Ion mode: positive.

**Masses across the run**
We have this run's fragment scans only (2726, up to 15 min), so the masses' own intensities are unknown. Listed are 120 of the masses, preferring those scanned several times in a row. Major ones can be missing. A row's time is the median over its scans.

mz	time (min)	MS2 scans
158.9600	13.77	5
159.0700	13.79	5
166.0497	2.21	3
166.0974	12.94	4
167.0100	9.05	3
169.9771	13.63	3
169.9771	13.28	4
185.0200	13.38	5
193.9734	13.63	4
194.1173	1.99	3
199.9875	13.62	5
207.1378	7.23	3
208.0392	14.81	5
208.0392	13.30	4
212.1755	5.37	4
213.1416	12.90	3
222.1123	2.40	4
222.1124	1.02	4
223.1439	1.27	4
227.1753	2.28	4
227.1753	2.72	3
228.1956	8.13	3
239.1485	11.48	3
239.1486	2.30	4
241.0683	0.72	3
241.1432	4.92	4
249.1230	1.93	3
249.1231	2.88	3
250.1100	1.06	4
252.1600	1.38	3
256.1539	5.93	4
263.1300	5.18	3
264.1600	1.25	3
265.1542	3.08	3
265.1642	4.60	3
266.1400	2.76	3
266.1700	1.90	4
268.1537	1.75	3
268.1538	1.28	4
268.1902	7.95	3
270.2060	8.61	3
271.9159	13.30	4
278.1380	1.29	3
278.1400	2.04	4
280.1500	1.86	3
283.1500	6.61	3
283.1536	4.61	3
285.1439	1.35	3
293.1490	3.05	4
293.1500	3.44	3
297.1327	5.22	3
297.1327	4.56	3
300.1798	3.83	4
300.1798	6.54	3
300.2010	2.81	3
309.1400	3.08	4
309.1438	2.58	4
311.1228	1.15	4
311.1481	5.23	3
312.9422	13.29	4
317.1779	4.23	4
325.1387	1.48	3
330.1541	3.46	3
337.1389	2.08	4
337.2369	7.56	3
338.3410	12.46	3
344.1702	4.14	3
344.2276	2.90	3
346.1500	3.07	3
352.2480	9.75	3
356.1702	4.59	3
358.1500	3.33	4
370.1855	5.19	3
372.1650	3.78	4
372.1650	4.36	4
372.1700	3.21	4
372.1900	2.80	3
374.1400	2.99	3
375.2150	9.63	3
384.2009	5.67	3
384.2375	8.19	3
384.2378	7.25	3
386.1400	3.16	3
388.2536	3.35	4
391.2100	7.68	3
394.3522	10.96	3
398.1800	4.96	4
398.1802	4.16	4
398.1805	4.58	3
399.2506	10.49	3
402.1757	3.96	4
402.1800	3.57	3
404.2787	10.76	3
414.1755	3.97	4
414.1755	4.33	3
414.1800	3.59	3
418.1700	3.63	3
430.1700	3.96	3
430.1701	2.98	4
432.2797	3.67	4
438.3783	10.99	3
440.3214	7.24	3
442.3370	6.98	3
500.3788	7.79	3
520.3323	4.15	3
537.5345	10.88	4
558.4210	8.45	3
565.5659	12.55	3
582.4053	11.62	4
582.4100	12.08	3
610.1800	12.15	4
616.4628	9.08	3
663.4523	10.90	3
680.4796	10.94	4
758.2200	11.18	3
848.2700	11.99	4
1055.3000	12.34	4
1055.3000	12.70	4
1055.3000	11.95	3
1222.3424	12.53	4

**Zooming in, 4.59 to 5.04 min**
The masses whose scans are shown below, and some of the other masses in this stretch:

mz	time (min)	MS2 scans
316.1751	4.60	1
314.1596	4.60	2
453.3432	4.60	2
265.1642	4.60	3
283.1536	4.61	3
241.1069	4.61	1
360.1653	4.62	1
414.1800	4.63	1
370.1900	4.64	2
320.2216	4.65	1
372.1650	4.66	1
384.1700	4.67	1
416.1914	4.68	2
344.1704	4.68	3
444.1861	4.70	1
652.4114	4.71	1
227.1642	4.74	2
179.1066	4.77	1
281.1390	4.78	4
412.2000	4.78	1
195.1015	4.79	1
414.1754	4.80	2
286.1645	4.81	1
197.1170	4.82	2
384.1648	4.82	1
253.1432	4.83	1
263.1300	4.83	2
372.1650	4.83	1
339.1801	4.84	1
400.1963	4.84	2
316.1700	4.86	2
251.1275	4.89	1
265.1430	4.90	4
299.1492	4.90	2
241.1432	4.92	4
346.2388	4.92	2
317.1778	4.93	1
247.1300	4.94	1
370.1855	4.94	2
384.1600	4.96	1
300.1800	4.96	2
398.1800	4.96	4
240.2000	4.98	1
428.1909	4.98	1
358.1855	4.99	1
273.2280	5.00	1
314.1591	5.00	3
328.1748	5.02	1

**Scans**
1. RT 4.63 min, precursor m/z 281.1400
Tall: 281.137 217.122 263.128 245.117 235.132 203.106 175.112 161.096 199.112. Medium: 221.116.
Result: Formula: undetermined. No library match.

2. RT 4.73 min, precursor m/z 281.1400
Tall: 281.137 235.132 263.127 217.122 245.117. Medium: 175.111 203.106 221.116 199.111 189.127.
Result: Formula: undetermined. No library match.

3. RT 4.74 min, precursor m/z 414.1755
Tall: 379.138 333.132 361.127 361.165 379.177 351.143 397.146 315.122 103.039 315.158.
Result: The ion is C19H28NO9+.

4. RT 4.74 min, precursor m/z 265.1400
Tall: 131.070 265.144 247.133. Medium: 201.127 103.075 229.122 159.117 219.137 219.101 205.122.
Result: By mass alone: 131.070 C6H11O3+, 103.075 C5H11O2+. Formula: undetermined. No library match.

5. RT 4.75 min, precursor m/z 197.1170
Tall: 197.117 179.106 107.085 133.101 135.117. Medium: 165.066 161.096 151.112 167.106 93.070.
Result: Formula C11H16O3, ion [M+H]+. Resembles Loliolide (CC1(C)CC(O)CC2(C)OC(=O)C=C12) but not peak for peak; possibly an isomer. Belongs to Benzofurans.

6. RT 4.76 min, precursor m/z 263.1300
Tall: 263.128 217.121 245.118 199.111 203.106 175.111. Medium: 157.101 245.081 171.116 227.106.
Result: Peaks explained: 245.118 C15H17O3+, 217.121 C14H17O2+. Ion formula probably C15H19O4+.

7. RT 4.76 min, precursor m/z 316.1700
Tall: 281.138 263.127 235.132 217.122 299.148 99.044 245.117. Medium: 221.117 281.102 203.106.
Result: By mass alone: 99.044 C5H7O2+. Formula: undetermined. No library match.

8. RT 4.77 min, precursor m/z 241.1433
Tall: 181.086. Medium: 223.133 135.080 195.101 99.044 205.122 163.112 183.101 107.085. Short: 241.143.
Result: Assigned product ions: 223.133 C13H19O3+, 195.101 C11H15O3+, 181.086 C10H13O3+, 99.044 C5H7O2+. Ion C13H21O4+, likely [M+H]+ of C13H20O4; structure open.

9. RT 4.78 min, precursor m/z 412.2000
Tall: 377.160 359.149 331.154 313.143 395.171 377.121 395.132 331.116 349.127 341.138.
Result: Formula: undetermined. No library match.

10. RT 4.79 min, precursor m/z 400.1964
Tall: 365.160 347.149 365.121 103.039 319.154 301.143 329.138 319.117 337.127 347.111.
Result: Ion C19H30NO8+, likely [M+NH4]+ of C19H26O8; structure open.

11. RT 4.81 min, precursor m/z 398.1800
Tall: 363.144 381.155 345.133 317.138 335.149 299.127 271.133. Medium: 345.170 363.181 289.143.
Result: Fragments: 381.155 C19H25O8+, 363.144 C19H23O7+, 345.133 C19H21O6+, 335.149 C18H23O6+, 317.138 C18H21O5+, 299.127 C18H19O4+. Ion C19H28NO8+, likely [M+NH4]+ of C19H24O8; structure open.

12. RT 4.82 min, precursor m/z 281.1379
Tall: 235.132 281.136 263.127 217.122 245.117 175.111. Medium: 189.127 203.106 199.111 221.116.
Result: Fragment formulas: 263.127 C15H19O4+, 235.132 C14H19O3+. The ion is C15H21O5+.

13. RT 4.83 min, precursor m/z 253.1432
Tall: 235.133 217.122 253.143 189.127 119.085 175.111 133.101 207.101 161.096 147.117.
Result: The ion is C14H21O4+.

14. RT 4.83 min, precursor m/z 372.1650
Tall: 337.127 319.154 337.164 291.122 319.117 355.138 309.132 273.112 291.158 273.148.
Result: Fragments: 337.127 C17H21O7+, 319.117 C17H19O6+, 291.122 C16H19O5+. Ion C17H26NO8+, likely [M+NH4]+ of C17H22O8; structure open.

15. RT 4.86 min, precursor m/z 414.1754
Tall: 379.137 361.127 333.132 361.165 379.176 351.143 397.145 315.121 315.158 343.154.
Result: Assigned ions: 379.137 C19H23O8+, 361.127 C19H21O7+, 351.143 C18H23O7+, 333.132 C18H21O6+, 315.121 C18H19O5+. Ion C19H28NO9+, likely [M+NH4]+ of C19H24O9; structure open.

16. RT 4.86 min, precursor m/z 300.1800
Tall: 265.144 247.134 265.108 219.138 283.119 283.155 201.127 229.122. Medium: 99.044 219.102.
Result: Assigned ions: 229.122 C15H17O2+, 219.138 C14H19O2+, 201.127 C14H17O+, 99.044 C5H7O2+. The ion is C15H26NO5+.

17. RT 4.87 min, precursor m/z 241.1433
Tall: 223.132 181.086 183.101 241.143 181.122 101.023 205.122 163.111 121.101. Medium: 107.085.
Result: Ion C13H21O4+, likely [M+H]+ of C13H20O4; structure open.

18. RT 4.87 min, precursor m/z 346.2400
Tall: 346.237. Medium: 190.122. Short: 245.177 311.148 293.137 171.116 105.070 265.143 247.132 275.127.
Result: Ion formula probably C21H32NO3+.

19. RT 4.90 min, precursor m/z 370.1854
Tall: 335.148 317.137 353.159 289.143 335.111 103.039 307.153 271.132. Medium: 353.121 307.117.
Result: Fragment formulas: 353.159 C18H25O7+, 335.148 C18H23O6+, 317.137 C18H21O5+. Ion C18H28NO7+, likely [M+NH4]+ of C18H24O7; structure open.

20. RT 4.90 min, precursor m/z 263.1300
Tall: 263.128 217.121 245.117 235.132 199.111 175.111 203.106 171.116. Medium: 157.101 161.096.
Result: Ion formula probably C15H19O4+.

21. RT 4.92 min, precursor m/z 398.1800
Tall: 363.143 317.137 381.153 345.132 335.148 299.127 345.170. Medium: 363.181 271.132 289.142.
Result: Ion C19H28NO8+, likely [M+NH4]+ of C19H24O8; structure open.

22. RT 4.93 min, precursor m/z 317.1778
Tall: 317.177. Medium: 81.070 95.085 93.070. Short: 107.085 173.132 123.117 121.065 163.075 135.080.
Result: By mass alone: 173.132 C13H17+, 107.085 C8H11+, 95.085 C7H11+, 93.070 C7H9+, 81.070 C6H9+. Ranked ion formulas (unconfirmed): C16H29O4S+, score 0.37. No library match.

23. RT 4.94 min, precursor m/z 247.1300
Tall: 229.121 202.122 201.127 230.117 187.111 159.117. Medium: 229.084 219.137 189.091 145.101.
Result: Formula: undetermined. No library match.

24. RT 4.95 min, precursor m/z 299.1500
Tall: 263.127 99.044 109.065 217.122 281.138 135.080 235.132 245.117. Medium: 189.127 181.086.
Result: The ion is C15H23O6+.

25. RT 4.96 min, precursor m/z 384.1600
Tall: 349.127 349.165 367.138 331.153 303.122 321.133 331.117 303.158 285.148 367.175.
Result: Reads as calcium adduct ion (CaC13H32N2O6S+).

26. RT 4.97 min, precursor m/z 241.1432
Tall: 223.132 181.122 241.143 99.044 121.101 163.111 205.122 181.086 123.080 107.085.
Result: Assigned product ions: 223.132 C13H19O3+, 181.122 C11H17O2+, 163.111 C11H15O+, 99.044 C5H7O2+. Ion C13H21O4+, likely [M+H]+ of C13H20O4; structure open.

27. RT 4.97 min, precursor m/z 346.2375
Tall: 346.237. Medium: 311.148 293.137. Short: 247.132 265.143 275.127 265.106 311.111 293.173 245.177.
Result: Ion formula probably C21H32NO3+. A better scan would help confirm this.

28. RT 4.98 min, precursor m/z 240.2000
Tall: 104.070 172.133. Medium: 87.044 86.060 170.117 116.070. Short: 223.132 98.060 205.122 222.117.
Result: Formula: undetermined. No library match.

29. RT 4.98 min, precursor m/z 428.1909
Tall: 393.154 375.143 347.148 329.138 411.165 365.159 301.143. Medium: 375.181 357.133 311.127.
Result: Ion C20H30NO9+, likely [M+NH4]+ of C20H26O9; structure open.

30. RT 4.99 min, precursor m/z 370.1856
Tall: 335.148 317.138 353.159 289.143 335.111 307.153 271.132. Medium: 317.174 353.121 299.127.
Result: Fragments: 353.159 C18H25O7+, 335.148 C18H23O6+, 317.138 C18H21O5+, 307.153 C17H23O5+, 289.143 C17H21O4+, 271.132 C17H19O3+. Ion C18H28NO7+, likely [M+NH4]+ of C18H24O7; structure open.

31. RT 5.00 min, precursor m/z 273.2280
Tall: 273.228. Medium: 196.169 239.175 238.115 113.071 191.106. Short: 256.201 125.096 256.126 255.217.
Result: Neutral losses: NH3 to 256.201, H2O to 255.217. Ion formula probably C13H29N4O2+.

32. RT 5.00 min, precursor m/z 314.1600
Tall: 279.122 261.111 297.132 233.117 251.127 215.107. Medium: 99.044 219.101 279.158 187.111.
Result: Assigned product ions: 297.132 C15H21O6+, 279.122 C15H19O5+, 261.111 C15H17O4+, 233.117 C14H17O3+. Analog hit: Ambrosic acid | C=C(C(=O)O)C1CC2(C)C(=O)CCC23OC1CC3C | [M+NH4]+ | delta +31.9898 | +O2. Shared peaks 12, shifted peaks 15. Ion C15H24NO6+, neutral C15H20O6. The formula is firmer than the structure.

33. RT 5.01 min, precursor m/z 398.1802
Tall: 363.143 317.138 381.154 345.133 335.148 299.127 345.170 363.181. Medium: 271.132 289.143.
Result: Assigned ions: 381.154 C19H25O8+, 363.143 C19H23O7+, 317.138 C18H21O5+. Ion C19H28NO8+, likely [M+NH4]+ of C19H24O8; structure open.

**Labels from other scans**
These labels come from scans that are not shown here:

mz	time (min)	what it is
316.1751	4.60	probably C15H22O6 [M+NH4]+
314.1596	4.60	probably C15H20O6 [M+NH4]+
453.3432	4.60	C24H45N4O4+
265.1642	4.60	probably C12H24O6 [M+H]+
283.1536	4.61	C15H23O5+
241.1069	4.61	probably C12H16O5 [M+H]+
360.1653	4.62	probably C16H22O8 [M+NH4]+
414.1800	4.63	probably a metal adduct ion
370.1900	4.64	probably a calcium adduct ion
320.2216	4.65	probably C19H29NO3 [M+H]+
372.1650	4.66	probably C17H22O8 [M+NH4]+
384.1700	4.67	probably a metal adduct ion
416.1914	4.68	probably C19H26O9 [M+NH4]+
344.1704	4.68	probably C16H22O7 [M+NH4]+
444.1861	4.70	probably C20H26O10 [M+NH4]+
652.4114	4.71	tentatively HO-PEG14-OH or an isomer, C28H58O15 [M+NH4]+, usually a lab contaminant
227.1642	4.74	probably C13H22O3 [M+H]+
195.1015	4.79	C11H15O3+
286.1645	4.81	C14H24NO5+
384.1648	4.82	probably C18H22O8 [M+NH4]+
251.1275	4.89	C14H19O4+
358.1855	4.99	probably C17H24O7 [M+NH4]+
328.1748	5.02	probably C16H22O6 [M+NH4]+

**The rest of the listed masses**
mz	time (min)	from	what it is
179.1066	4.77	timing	probably [M+H-H2O]+ of the molecule that gives 197.1170 (tentatively Loliolide or an isomer)
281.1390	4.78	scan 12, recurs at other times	C15H21O5+ (perhaps background, or a peak's tail)
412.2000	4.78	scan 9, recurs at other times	unlabelled (perhaps background, or a peak's tail)
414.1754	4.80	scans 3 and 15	probably C19H24O9 [M+NH4]+
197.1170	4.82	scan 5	tentatively Loliolide or an isomer, C11H16O3 [M+H]+
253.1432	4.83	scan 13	C14H21O4+
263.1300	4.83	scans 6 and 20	tentatively C15H19O4+
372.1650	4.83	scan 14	probably C17H22O8 [M+NH4]+
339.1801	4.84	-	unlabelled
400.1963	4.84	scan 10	probably C19H26O8 [M+NH4]+
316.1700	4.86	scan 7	unlabelled
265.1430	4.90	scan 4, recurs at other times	unlabelled (perhaps background, or a peak's tail)
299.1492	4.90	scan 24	C15H23O6+
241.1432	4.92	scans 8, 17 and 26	probably C13H20O4 [M+H]+
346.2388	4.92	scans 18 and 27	tentatively C21H32NO3+
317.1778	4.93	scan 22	unlabelled
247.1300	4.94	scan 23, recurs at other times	unlabelled (perhaps background, or a peak's tail)
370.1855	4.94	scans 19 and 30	probably C18H24O7 [M+NH4]+
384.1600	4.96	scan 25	probably a calcium adduct ion
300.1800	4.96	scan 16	C15H26NO5+
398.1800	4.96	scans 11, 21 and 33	probably C19H24O8 [M+NH4]+
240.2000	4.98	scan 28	unlabelled
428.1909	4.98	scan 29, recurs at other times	probably C20H26O9 [M+NH4]+ (perhaps background, or a peak's tail)
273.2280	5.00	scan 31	tentatively C13H29N4O2+
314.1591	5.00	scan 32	probably C15H20O6 [M+NH4]+

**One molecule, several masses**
- At 4.82 min, 2 masses probably come from one molecule, tentatively Loliolide or an isomer (C11H16O3): 197.1170 [M+H]+ and 179.1066 [M+H-H2O]+.